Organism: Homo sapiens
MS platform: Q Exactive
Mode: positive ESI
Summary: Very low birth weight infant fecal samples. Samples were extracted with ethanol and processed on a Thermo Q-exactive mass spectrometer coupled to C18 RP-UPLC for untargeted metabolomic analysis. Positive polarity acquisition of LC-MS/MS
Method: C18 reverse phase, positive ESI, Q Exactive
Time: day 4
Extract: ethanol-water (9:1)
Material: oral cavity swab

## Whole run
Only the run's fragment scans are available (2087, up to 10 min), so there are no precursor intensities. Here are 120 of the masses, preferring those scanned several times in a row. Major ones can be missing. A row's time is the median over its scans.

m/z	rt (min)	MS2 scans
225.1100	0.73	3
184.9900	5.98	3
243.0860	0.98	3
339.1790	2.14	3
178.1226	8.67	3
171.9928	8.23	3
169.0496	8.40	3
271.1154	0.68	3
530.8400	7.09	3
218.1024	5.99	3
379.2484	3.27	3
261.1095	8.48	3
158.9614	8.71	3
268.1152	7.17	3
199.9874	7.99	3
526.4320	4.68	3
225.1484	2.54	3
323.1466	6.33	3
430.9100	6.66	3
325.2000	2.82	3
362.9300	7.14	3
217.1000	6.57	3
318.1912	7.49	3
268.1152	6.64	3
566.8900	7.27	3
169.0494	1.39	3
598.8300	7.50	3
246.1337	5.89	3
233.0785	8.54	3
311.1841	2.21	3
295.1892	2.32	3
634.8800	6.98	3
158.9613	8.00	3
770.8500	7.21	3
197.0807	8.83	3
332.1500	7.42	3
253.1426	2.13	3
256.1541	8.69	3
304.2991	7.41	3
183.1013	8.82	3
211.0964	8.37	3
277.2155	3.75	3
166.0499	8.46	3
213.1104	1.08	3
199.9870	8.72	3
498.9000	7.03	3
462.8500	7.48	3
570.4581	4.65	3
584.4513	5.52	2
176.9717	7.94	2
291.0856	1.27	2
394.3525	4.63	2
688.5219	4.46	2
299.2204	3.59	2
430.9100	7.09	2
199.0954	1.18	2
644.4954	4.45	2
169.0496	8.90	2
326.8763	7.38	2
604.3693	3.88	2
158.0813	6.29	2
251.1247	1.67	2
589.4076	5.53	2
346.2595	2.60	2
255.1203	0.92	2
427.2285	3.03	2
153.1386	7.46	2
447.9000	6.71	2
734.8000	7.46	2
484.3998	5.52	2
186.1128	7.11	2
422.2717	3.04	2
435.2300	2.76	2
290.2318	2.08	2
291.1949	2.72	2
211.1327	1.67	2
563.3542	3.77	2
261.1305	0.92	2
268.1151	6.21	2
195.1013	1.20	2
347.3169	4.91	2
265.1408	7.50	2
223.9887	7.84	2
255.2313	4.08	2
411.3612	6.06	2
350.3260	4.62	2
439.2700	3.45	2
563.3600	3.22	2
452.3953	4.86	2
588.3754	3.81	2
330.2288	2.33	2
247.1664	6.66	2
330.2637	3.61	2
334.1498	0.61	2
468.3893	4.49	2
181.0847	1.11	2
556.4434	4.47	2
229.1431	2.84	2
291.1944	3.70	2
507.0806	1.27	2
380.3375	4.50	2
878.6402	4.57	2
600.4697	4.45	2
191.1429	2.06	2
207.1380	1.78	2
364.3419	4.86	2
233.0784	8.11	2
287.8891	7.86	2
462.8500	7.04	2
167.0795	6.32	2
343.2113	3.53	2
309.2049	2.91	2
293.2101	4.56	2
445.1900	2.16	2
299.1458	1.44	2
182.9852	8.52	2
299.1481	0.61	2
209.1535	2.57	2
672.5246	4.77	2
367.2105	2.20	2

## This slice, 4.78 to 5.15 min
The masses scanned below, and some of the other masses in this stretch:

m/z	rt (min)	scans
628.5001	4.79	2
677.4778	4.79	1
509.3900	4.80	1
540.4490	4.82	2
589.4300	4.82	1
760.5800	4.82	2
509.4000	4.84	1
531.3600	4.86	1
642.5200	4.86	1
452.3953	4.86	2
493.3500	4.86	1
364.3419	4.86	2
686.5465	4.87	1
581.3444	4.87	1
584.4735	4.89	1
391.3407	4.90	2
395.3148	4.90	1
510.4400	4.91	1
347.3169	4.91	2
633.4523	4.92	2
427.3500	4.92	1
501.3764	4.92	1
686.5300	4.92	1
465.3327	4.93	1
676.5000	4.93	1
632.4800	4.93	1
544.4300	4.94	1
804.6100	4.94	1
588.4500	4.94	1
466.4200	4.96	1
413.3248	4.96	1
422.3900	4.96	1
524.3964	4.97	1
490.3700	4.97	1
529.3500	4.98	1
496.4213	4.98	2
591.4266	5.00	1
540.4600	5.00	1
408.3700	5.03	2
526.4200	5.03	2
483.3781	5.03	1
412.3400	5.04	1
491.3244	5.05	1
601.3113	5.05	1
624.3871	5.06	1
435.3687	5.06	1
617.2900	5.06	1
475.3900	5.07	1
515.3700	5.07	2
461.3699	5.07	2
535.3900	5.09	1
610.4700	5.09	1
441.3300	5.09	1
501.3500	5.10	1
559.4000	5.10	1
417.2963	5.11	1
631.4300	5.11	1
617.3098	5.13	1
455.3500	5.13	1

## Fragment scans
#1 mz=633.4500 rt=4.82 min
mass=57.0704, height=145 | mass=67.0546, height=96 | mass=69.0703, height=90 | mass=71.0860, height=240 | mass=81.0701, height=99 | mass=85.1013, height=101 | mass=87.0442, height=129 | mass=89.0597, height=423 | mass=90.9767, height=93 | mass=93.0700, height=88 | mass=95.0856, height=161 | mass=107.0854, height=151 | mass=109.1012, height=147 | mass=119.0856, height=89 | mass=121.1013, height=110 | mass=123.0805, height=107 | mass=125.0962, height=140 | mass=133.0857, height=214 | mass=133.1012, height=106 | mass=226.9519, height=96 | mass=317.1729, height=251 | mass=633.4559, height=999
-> Ion C32H66NaO10+, likely [M+Na]+ of C32H66O10; structure open. Another ion of the same compound would help confirm this.
Fragment ions:
  633.4559 precursor
  119.0856 C9H11+
  109.1012 C8H13+
  107.0854 C8H11+
  95.0856 C7H11+
  93.0700 C7H9+
  89.0597 C4H9O2+
  87.0442 C4H7O2+
  85.1013 C6H13+
  81.0701 C6H9+
  71.0860 C5H11+
  69.0703 C5H9+
  67.0546 C5H7+
  57.0704 C4H9+

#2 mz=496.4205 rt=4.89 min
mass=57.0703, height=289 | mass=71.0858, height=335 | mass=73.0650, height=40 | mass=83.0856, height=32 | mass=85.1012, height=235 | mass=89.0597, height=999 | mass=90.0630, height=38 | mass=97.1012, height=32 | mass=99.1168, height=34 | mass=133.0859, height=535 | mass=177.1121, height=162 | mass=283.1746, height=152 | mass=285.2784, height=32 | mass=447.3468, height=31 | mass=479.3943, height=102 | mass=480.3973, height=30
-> Tentatively 3,6,9,12,15,18-Hexaoxadotriacontan-1-ol, CCCCCCCCCCCCCCOCCOCCOCCOCCOCCOCCO or a related isomer (C26H54O7, [M+NH4]+). Likely class: Organooxygen compounds.
Fragment ions:
  479.3943 C26H55O7+ loss of NH3
  283.1746 C12H27O7+
  85.1012 C6H13+
  71.0858 C5H11+
  57.0703 C4H9+

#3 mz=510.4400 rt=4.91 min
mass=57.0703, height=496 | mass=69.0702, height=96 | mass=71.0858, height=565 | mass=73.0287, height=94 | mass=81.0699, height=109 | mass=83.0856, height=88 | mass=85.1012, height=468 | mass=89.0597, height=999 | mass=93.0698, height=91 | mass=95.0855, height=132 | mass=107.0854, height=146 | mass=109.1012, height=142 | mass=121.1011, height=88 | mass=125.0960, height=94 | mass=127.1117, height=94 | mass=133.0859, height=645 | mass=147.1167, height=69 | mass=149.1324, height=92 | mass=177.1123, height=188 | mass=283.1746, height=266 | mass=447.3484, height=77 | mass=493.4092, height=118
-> Small ions: 149.1324 C11H17+, 147.1167 C11H15+, 109.1012 C8H13+, 107.0854 C8H11+, 95.0855 C7H11+, 93.0698 C7H9+, 89.0597 C4H9O2+, 85.1012 C6H13+, 83.0856 C6H11+, 81.0699 C6H9+, 73.0287 C3H5O2+, 71.0858 C5H11+, 69.0702 C5H9+, 57.0703 C4H9+.

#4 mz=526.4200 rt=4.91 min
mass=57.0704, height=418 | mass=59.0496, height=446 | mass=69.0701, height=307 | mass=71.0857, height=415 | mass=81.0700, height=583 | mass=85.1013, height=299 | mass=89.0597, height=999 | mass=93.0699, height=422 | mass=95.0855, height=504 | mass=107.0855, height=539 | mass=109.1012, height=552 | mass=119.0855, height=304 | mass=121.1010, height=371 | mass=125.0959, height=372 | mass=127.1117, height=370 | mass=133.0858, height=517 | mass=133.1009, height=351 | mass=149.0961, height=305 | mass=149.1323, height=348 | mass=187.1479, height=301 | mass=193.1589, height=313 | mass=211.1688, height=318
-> Small ions: 149.1323 C11H17+, 119.0855 C9H11+, 109.1012 C8H13+, 107.0855 C8H11+, 95.0855 C7H11+, 93.0699 C7H9+, 89.0597 C4H9O2+, 85.1013 C6H13+, 81.0700 C6H9+, 71.0857 C5H11+, 69.0701 C5H9+, 59.0496 C3H7O+, 57.0704 C4H9+.

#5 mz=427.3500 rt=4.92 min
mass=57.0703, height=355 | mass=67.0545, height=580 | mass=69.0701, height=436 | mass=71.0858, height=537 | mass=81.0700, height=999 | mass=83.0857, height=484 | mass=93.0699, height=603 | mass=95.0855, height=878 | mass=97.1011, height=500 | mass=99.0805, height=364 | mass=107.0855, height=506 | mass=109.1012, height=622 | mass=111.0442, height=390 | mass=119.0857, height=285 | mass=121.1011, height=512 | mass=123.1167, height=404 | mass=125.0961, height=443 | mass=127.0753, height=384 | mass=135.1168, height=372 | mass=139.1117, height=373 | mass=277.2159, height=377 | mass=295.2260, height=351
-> Ranked ion formulas (unconfirmed): C24H47N2O4+, score 0.78. If right, neutral C24H46N2O4, [M+H]+. Assuming C24H47N2O4+: assigned ions: 295.2260 C18H31O3+, 139.1117 C9H15O+, 135.1168 C10H15+, 127.0753 C7H11O2+, 123.1167 C9H15+, 119.0857 C9H11+, 111.0442 C6H7O2+, 109.1012 C8H13+, 107.0855 C8H11+, 99.0805 C6H11O+, 97.1011 C7H13+, 95.0855 C7H11+, 93.0699 C7H9+, 83.0857 C6H11+, 81.0700 C6H9+, 71.0858 C5H11+, 69.0701 C5H9+, 67.0545 C5H7+, 57.0703 C4H9+.

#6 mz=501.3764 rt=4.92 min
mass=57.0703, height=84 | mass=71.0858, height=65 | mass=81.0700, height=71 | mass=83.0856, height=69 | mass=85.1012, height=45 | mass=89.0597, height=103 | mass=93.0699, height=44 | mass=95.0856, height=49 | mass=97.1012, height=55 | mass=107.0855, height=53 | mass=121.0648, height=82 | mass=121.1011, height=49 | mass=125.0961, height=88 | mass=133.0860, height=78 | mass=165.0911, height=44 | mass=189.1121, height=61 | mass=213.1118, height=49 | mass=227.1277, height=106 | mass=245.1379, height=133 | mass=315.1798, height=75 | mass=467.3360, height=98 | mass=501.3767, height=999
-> Elutes with scan 2, and the two masses fit one molecule, C26H54O7, as [M+NH4]+ there and [M+Na]+ here. Tentatively 3,6,9,12,15,18-Hexaoxadotriacontan-1-ol, CCCCCCCCCCCCCCOCCOCCOCCOCCOCCOCCO or a related isomer (C26H54O7, [M+Na]+). Another ion of the same compound would help confirm this.
Fragment ions:
  501.3767 precursor
  315.1798 C14H28NaO6+
  245.1379 C12H21O5+
  227.1277 C12H19O4+
  213.1118 C11H17O4+
  189.1121 C9H17O4+
  165.0911 C10H13O2+
  121.0648 C8H9O+
  107.0855 C8H11+
  97.1012 C7H13+
  95.0856 C7H11+
  93.0699 C7H9+
  85.1012 C6H13+
  83.0856 C6H11+
  81.0700 C6H9+
  71.0858 C5H11+
  57.0703 C4H9+

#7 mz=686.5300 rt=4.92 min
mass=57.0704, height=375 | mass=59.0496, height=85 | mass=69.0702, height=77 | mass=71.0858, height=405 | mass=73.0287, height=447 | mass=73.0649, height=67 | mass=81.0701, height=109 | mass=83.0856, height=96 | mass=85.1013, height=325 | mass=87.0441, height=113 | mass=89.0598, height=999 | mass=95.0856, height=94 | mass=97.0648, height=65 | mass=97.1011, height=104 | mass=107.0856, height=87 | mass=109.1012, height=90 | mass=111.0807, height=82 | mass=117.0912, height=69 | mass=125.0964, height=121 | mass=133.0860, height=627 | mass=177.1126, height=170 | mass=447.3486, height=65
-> Small ions: 109.1012 C8H13+, 107.0856 C8H11+, 97.1011 C7H13+, 95.0856 C7H11+, 89.0598 C4H9O2+, 87.0441 C4H7O2+, 85.1013 C6H13+, 83.0856 C6H11+, 81.0701 C6H9+, 73.0287 C3H5O2+, 71.0858 C5H11+, 69.0702 C5H9+, 59.0496 C3H7O+, 57.0704 C4H9+.

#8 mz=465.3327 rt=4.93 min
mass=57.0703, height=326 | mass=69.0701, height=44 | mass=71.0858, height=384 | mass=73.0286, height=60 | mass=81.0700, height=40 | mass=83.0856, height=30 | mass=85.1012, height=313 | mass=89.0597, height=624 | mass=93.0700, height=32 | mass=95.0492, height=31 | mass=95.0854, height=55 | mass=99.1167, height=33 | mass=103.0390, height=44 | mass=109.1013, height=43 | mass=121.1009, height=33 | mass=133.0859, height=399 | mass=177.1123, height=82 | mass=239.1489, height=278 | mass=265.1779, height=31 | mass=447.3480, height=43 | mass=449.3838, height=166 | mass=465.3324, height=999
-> Ion formula probably C29H46NaO3+. Another ion of the same compound would help confirm this.
Fragment ions:
  465.3324 precursor
  265.1779 C14H26NaO3+
  109.1013 C8H13+
  103.0390 C4H7O3+
  99.1167 C7H15+
  95.0854 C7H11+
  95.0492 C6H7O+
  93.0700 C7H9+
  85.1012 C6H13+
  83.0856 C6H11+
  81.0700 C6H9+
  73.0286 C3H5O2+
  71.0858 C5H11+
  69.0701 C5H9+
  57.0703 C4H9+

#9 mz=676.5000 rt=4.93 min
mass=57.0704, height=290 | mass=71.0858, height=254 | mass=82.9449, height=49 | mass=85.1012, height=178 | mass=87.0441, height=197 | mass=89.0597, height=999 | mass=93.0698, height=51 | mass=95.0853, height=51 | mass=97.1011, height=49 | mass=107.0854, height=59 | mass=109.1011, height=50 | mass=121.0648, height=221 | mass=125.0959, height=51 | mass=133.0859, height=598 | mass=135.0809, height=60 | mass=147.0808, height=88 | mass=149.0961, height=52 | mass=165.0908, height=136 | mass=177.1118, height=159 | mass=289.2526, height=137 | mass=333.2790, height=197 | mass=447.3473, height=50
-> Tentatively CCCCCCCCCCCCc1ccc(OCCOCCOCCOCCOCCOCCOCCOCCOCCO)cc1 or a related isomer (C36H66O10, [M+NH4]+).
Fragment ions:
  333.2790 C22H37O2+
  289.2526 C20H33O+
  165.0908 C10H13O2+
  149.0961 C10H13O+
  147.0808 C10H11O+
  121.0648 C8H9O+
  109.1011 C8H13+
  107.0854 C8H11+
  97.1011 C7H13+
  95.0853 C7H11+
  93.0698 C7H9+
  87.0441 C4H7O2+
  85.1012 C6H13+
  71.0858 C5H11+
  57.0704 C4H9+
Candidates for C36H66O10 [M+NH4]+, with the chance of each:
  CCCCCCCCCCCCc1ccc(OCCOCCOCCOCCOCCOCCOCCOCCOCCO)cc1 (0.31)
  something else (0.69)

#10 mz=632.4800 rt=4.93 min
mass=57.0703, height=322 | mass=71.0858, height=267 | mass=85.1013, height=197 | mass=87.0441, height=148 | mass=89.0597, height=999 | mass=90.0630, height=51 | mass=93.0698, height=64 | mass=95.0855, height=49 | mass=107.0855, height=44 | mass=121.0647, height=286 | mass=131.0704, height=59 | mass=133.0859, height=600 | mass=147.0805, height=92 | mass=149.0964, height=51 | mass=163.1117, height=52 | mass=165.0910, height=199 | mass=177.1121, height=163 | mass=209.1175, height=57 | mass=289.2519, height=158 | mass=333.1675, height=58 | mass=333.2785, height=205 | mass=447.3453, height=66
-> Small ions: 93.0698 C7H9+, 89.0597 C4H9O2+, 87.0441 C4H7O2+, 85.1013 C6H13+, 71.0858 C5H11+, 57.0703 C4H9+.

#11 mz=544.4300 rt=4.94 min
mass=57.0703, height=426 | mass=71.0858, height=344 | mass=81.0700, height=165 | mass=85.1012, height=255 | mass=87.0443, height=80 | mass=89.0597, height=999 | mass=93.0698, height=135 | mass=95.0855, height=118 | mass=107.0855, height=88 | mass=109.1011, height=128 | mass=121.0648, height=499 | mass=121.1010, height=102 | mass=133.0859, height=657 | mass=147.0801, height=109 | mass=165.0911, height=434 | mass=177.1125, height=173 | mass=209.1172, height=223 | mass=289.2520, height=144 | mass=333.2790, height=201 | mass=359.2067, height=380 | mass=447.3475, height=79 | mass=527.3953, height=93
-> Small ions: 109.1011 C8H13+, 107.0855 C8H11+, 95.0855 C7H11+, 93.0698 C7H9+, 89.0597 C4H9O2+, 87.0443 C4H7O2+, 85.1012 C6H13+, 81.0700 C6H9+, 71.0858 C5H11+, 57.0703 C4H9+. Ranked ion formulas (unconfirmed): C29H58N3O6+, score 0.20.

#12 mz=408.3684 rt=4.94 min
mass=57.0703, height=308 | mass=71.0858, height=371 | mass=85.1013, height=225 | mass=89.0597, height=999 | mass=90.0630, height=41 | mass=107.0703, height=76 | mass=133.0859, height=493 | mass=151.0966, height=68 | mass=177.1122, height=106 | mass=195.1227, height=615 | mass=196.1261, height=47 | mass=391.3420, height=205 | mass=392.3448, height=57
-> Tentatively 2-[2-[2-(2-tetradecoxyethoxy)ethoxy]ethoxy]ethanol, CCCCCCCCCCCCCCOCCOCCOCCOCCO or a related isomer (C22H46O5, [M+NH4]+). Likely class: Organooxygen compounds.
Fragment ions:
  391.3420 C22H47O5+ loss of NH3
  195.1227 C8H19O5+
  151.0966 C6H15O4+
  107.0703 C4H11O3+
  85.1013 C6H13+
  71.0858 C5H11+
  57.0703 C4H9+

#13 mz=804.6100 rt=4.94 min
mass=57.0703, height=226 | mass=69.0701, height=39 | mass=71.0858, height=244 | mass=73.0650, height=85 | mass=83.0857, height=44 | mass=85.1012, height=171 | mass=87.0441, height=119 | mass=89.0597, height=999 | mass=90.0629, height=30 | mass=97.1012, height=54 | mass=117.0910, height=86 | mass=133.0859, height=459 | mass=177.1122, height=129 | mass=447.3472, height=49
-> Tentatively CCCCCCCCCCCCCCOCCOCCOCCOCCOCCOCCOCCOCCOCCOCCOCCOCCOCCO or a related isomer (C40H82O14, [M+NH4]+).
Fragment ions:
  177.1122 C8H17O4+
  117.0910 C6H13O2+
  97.1012 C7H13+
  89.0597 C4H9O2+
  87.0441 C4H7O2+
  85.1012 C6H13+
  83.0857 C6H11+
  73.0650 C4H9O+
  71.0858 C5H11+
  57.0703 C4H9+

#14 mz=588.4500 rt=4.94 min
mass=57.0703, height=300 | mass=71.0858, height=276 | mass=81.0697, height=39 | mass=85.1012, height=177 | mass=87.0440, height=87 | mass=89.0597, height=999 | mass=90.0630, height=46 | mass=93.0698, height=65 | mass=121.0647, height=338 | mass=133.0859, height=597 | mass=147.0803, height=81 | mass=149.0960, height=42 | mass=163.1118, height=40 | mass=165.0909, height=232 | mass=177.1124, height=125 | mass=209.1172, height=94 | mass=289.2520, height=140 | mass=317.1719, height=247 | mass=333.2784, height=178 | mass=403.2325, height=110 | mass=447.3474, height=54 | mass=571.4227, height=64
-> Tentatively CCCCCCCCCCCCc1ccc(OCCOCCOCCOCCOCCOCCOCCO)cc1 or a related isomer (C32H58O8, [M+NH4]+).
Fragment ions:
  571.4227 C32H59O8+ loss of NH3
  403.2325 C20H35O8+
  289.2520 C20H33O+
  209.1172 C12H17O3+
  165.0909 C10H13O2+
  163.1118 C11H15O+
  149.0960 C10H13O+
  147.0803 C10H11O+
  121.0647 C8H9O+
  93.0698 C7H9+
  87.0440 C4H7O2+
  85.1012 C6H13+
  71.0858 C5H11+
  57.0703 C4H9+
Candidates for C32H58O8 [M+NH4]+, with the chance of each:
  CCCCCCCCCCCCc1ccc(OCCOCCOCCOCCOCCOCCOCCO)cc1 (0.09)
  CCCCCCCCCCC(C)c1ccc(OCCOCCOCCOCCOCCOCCOCCO)cc1 (in silico) (0.03)
  something else (0.88)

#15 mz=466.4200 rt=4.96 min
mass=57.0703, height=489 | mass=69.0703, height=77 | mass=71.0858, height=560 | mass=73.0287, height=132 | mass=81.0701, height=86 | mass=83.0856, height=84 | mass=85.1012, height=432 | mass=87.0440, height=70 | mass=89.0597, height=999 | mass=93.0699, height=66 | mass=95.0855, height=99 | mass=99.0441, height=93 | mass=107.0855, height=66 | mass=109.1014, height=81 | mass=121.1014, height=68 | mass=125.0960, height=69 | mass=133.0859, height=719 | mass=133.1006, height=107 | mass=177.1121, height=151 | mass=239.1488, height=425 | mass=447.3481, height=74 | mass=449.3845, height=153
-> Small ions: 109.1014 C8H13+, 107.0855 C8H11+, 95.0855 C7H11+, 93.0699 C7H9+, 89.0597 C4H9O2+, 87.0440 C4H7O2+, 85.1012 C6H13+, 83.0856 C6H11+, 81.0701 C6H9+, 73.0287 C3H5O2+, 71.0858 C5H11+, 69.0703 C5H9+, 57.0703 C4H9+.

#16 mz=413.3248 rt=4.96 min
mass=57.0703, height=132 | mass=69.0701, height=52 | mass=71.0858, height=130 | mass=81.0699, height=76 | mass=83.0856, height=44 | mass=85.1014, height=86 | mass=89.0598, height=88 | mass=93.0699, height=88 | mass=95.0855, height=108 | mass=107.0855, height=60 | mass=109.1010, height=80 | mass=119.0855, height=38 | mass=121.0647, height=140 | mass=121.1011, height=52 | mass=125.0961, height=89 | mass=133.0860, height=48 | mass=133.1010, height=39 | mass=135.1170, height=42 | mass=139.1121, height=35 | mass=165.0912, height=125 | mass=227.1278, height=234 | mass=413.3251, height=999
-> Appears at about the same time as scan 12, and the two masses fit one molecule, C22H46O5, as [M+NH4]+ there and [M+Na]+ here. From this scan alone: Ion formula probably C24H45O5+. Another ion of the same compound would help confirm this.
Fragment ions:
  413.3251 precursor
  227.1278 C12H19O4+
  165.0912 C10H13O2+
  139.1121 C9H15O+
  135.1170 C10H15+
  121.0647 C8H9O+
  119.0855 C9H11+
  109.1010 C8H13+
  107.0855 C8H11+
  95.0855 C7H11+
  93.0699 C7H9+
  85.1014 C6H13+
  83.0856 C6H11+
  81.0699 C6H9+
  71.0858 C5H11+
  69.0701 C5H9+
  57.0703 C4H9+

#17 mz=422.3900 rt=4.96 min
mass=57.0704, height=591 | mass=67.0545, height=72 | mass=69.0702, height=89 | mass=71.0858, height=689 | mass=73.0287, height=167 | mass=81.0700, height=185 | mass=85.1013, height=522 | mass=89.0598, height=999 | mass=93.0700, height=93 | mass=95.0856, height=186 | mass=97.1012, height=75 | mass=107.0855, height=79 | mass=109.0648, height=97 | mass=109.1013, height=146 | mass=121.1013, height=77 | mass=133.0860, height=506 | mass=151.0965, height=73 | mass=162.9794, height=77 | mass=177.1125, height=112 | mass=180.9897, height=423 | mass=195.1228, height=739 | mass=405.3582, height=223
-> Small ions: 109.1013 C8H13+, 107.0855 C8H11+, 97.1012 C7H13+, 95.0856 C7H11+, 93.0700 C7H9+, 89.0598 C4H9O2+, 85.1013 C6H13+, 81.0700 C6H9+, 73.0287 C3H5O2+, 71.0858 C5H11+, 69.0702 C5H9+, 67.0545 C5H7+, 57.0704 C4H9+.

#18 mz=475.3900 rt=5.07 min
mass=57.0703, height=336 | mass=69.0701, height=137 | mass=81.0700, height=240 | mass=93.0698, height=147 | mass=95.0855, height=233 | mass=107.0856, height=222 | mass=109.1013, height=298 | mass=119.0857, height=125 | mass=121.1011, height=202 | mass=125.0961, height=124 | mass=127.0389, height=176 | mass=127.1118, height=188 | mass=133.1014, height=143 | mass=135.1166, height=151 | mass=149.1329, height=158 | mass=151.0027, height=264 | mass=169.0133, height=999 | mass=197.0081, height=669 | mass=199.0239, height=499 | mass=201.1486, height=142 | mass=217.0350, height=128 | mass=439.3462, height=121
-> Small ions: 149.1329 C11H17+, 135.1166 C10H15+, 119.0857 C9H11+, 109.1013 C8H13+, 107.0856 C8H11+, 95.0855 C7H11+, 93.0698 C7H9+, 81.0700 C6H9+, 69.0701 C5H9+, 57.0703 C4H9+.

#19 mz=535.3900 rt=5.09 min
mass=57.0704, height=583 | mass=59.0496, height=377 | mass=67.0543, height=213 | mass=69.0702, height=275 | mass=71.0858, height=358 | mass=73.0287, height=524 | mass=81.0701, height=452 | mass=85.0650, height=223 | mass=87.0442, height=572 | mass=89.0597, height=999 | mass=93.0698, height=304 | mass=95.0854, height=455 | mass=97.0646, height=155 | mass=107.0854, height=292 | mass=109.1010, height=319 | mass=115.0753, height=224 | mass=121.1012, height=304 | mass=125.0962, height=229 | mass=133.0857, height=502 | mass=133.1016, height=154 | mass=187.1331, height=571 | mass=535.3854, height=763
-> Small ions: 109.1010 C8H13+, 107.0854 C8H11+, 95.0854 C7H11+, 93.0698 C7H9+, 89.0597 C4H9O2+, 87.0442 C4H7O2+, 81.0701 C6H9+, 73.0287 C3H5O2+, 71.0858 C5H11+, 69.0702 C5H9+, 67.0543 C5H7+, 59.0496 C3H7O+, 57.0704 C4H9+.

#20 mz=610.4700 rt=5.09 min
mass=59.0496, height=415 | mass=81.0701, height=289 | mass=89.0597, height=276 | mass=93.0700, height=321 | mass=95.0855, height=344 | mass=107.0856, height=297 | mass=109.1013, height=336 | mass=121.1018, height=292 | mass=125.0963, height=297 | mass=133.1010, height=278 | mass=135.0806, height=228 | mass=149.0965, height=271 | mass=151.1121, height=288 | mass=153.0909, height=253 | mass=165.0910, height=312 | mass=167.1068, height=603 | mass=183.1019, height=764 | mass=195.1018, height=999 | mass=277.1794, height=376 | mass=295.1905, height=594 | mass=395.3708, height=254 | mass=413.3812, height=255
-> Ion formula probably C35H64NO7+.
Fragment ions:
  295.1905 C17H27O4+
  277.1794 C17H25O3+
  195.1018 C11H15O3+
  183.1019 C10H15O3+
  167.1068 C10H15O2+
  165.0910 C10H13O2+
  153.0909 C9H13O2+
  151.1121 C10H15O+
  149.0965 C10H13O+
  109.1013 C8H13+
  107.0856 C8H11+
  95.0855 C7H11+
  93.0700 C7H9+
  81.0701 C6H9+
  59.0496 C3H7O+
Candidates for C35H60O7 [M+NH4]+, with the chance of each:
  CCCCCCCCCCCCC(O)C1CCC(C(O)CCCCC(=O)CC2CCCC(CC3=CC(C)OC3=O)O2)O1 (0.20)
  CCCCCCCCC(O)C1CCC(C2CCC(C(O)CCCCC(=O)CCCCCCCC3=CC(C)OC3=O)O2)O1 (0.05)
  something else (0.75)

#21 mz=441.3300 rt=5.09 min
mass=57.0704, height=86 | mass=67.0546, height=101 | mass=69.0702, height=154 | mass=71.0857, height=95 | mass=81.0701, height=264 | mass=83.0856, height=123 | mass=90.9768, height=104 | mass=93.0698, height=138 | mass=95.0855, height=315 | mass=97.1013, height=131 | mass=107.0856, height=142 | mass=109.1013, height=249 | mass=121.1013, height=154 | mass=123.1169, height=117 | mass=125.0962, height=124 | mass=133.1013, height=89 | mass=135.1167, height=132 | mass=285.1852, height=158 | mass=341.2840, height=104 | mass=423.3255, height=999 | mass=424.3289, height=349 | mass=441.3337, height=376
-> Small ions: 135.1167 C10H15+, 123.1169 C9H15+, 109.1013 C8H13+, 107.0856 C8H11+, 97.1013 C7H13+, 95.0855 C7H11+, 93.0698 C7H9+, 83.0856 C6H11+, 81.0701 C6H9+, 71.0857 C5H11+, 69.0702 C5H9+, 67.0546 C5H7+, 57.0704 C4H9+.

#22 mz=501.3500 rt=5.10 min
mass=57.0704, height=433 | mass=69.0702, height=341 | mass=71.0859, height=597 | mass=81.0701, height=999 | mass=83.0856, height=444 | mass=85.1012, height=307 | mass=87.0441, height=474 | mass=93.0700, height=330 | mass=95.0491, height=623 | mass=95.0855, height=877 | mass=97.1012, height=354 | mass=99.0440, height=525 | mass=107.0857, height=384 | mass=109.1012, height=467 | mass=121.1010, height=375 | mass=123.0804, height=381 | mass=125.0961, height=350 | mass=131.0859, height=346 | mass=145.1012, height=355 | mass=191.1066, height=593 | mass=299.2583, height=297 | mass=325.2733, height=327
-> Small ions: 145.1012 C11H13+, 131.0859 C10H11+, 109.1012 C8H13+, 107.0857 C8H11+, 97.1012 C7H13+, 95.0855 C7H11+, 93.0700 C7H9+, 87.0441 C4H7O2+, 85.1012 C6H13+, 83.0856 C6H11+, 81.0701 C6H9+, 71.0859 C5H11+, 69.0702 C5H9+, 57.0704 C4H9+.

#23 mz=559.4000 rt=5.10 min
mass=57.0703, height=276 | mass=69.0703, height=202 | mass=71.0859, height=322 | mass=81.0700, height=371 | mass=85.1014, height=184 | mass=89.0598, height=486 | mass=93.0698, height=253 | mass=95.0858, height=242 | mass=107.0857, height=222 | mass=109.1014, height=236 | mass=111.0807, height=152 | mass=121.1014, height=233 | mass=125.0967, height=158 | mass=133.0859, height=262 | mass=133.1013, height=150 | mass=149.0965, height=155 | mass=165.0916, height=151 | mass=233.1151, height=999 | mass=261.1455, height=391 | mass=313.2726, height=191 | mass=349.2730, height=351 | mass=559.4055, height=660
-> Small ions: 149.0965 C10H13O+, 109.1014 C8H13+, 107.0857 C8H11+, 95.0858 C7H11+, 93.0698 C7H9+, 89.0598 C4H9O2+, 85.1014 C6H13+, 81.0700 C6H9+, 71.0859 C5H11+, 69.0703 C5H9+, 57.0703 C4H9+.

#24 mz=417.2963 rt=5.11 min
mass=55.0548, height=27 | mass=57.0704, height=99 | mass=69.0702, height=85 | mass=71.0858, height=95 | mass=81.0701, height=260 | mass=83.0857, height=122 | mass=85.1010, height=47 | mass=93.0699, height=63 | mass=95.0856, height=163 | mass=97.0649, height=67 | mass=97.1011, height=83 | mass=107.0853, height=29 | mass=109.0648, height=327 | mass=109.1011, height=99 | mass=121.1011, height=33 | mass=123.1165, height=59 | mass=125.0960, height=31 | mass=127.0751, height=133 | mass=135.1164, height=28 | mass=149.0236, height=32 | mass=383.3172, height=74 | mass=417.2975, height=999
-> Ion C24H42NaO4+, likely [M+Na]+ of C24H42O4; structure open.
Fragment ions:
  417.2975 precursor
  135.1164 C10H15+
  127.0751 C7H11O2+
  123.1165 C9H15+
  109.1011 C8H13+
  109.0648 C7H9O+
  107.0853 C8H11+
  97.1011 C7H13+
  97.0649 C6H9O+
  95.0856 C7H11+
  93.0699 C7H9+
  85.1010 C6H13+
  83.0857 C6H11+
  81.0701 C6H9+
  71.0858 C5H11+
  69.0702 C5H9+
  57.0704 C4H9+
  55.0548 C4H7+

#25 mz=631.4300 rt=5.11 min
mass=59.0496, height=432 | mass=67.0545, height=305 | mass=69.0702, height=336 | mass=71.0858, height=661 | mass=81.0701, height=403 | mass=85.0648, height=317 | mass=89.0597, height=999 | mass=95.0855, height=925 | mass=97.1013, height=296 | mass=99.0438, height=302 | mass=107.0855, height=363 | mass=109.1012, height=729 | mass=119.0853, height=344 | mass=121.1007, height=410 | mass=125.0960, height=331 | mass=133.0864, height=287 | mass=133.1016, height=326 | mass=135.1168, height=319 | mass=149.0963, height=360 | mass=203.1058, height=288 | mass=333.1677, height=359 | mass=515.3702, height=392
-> Small ions: 135.1168 C10H15+, 119.0853 C9H11+, 109.1012 C8H13+, 107.0855 C8H11+, 97.1013 C7H13+, 95.0855 C7H11+, 89.0597 C4H9O2+, 81.0701 C6H9+, 71.0858 C5H11+, 69.0702 C5H9+, 67.0545 C5H7+, 59.0496 C3H7O+. Ranked ion formulas (unconfirmed): C34H64O8P+, score 0.15.

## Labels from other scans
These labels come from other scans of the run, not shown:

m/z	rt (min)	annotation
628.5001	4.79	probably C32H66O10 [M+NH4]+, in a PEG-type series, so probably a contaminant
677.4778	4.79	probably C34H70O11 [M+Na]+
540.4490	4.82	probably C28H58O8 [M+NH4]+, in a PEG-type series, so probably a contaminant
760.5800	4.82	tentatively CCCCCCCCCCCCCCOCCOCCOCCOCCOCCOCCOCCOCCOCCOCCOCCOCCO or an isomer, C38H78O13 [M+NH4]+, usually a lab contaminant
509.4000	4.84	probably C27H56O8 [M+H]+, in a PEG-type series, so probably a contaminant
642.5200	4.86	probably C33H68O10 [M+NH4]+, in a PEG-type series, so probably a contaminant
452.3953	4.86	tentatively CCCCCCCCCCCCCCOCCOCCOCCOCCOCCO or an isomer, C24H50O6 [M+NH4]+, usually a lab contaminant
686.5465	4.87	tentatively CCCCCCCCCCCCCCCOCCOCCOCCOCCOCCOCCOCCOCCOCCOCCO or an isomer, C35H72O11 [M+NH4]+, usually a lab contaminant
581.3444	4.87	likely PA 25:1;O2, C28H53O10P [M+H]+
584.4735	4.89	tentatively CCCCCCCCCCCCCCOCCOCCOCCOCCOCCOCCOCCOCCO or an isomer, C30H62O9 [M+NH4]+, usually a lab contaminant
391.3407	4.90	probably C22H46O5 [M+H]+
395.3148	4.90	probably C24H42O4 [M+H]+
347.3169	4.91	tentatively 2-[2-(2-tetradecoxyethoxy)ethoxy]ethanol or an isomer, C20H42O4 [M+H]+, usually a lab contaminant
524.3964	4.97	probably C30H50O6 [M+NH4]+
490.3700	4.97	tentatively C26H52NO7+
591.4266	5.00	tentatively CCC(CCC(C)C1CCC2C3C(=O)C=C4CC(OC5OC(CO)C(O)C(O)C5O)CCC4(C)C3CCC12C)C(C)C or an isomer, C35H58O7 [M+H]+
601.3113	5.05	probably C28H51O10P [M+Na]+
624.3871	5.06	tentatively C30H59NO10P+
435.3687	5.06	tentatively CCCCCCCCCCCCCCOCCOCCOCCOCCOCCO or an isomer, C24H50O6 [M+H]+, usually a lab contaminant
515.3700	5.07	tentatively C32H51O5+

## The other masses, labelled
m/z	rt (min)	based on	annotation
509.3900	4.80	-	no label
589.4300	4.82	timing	probably [M+Na]+ of the molecule that gives 584.4735 (tentatively CCCCCCCCCCCCCCOCCOCCOCCOCCOCCOCCOCCOCCO or an isomer), usually a lab contaminant
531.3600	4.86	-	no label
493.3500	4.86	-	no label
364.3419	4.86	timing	probably [M+NH4]+ of the molecule that gives 347.3169 (tentatively 2-[2-(2-tetradecoxyethoxy)ethoxy]ethanol or an isomer), usually a lab contaminant
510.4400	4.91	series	probably an ethoxylated polymer, one of a series with steps of C2H4O
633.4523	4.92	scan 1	probably C32H66O10 [M+Na]+
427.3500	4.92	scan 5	no label
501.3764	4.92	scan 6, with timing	probably [M+Na]+ of the molecule that gives 496.4213 (tentatively 3,6,9,12,15,18-Hexaoxadotriacontan-1-ol or an isomer), usually a lab contaminant
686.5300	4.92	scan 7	no label
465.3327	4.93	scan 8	tentatively C29H46NaO3+
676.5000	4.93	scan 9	tentatively CCCCCCCCCCCCc1ccc(OCCOCCOCCOCCOCCOCCOCCOCCOCCO)cc1 or an isomer, C36H66O10 [M+NH4]+, usually a lab contaminant
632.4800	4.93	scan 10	no label
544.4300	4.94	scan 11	no label
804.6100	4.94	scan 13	tentatively CCCCCCCCCCCCCCOCCOCCOCCOCCOCCOCCOCCOCCOCCOCCOCCOCCOCCO or an isomer, C40H82O14 [M+NH4]+, usually a lab contaminant
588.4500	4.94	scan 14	tentatively CCCCCCCCCCCCc1ccc(OCCOCCOCCOCCOCCOCCOCCO)cc1 or an isomer, C32H58O8 [M+NH4]+, usually a lab contaminant
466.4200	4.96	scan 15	no label
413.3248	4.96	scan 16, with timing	tentatively C24H45O5+, though it may just be [M+Na]+ of the molecule that gives 408.3700 (C22H46O5), usually a lab contaminant
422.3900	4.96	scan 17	no label
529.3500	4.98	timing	probably [M+Na]+ of the molecule that gives 524.3964 (C30H50O6)
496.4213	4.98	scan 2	tentatively 3,6,9,12,15,18-Hexaoxadotriacontan-1-ol or an isomer, C26H54O7 [M+NH4]+, usually a lab contaminant
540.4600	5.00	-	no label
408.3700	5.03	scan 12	tentatively 2-[2-[2-(2-tetradecoxyethoxy)ethoxy]ethoxy]ethanol or an isomer, C22H46O5 [M+NH4]+, usually a lab contaminant
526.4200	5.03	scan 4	no label
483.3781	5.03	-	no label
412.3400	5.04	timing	probably [M+NH4]+ of the molecule that gives 417.2963 (C24H42O4)
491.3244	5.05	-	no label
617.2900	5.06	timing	probably [M+K]+ of the molecule that gives 601.3113 (C28H51O10P)
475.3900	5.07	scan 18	no label
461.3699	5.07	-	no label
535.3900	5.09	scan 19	no label
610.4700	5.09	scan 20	tentatively C35H64NO7+
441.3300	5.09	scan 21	no label
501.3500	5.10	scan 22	no label
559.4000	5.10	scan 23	no label
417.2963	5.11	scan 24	probably C24H42O4 [M+Na]+
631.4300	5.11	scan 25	no label
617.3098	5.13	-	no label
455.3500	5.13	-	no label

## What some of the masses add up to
- At 4.89 min, 2 masses probably come from one molecule, tentatively CCCCCCCCCCCCCCOCCOCCOCCOCCOCCOCCOCCOCCO or an isomer (C30H62O9), usually a lab contaminant: 584.4735 [M+NH4]+ and 589.4300 [M+Na]+.
- At 4.91 min, 2 masses probably come from one molecule, tentatively 2-[2-(2-tetradecoxyethoxy)ethoxy]ethanol or an isomer (C20H42O4), usually a lab contaminant: 347.3169 [M+H]+ and 364.3419 [M+NH4]+.
- At 4.97 min, 2 masses probably come from one molecule, C30H50O6: 524.3964 [M+NH4]+ and 529.3500 [M+Na]+.
- At 4.98 min, 2 masses probably come from one molecule, tentatively 3,6,9,12,15,18-Hexaoxadotriacontan-1-ol or an isomer (C26H54O7), usually a lab contaminant: 496.4213 [M+NH4]+ and 501.3764 [M+Na]+.
- At 5.05 min, 2 masses probably come from one molecule, C28H51O10P: 601.3113 [M+Na]+ and 617.2900 [M+K]+.
- At 5.11 min, 2 masses probably come from one molecule, C24H42O4: 417.2963 [M+Na]+ and 412.3400 [M+NH4]+.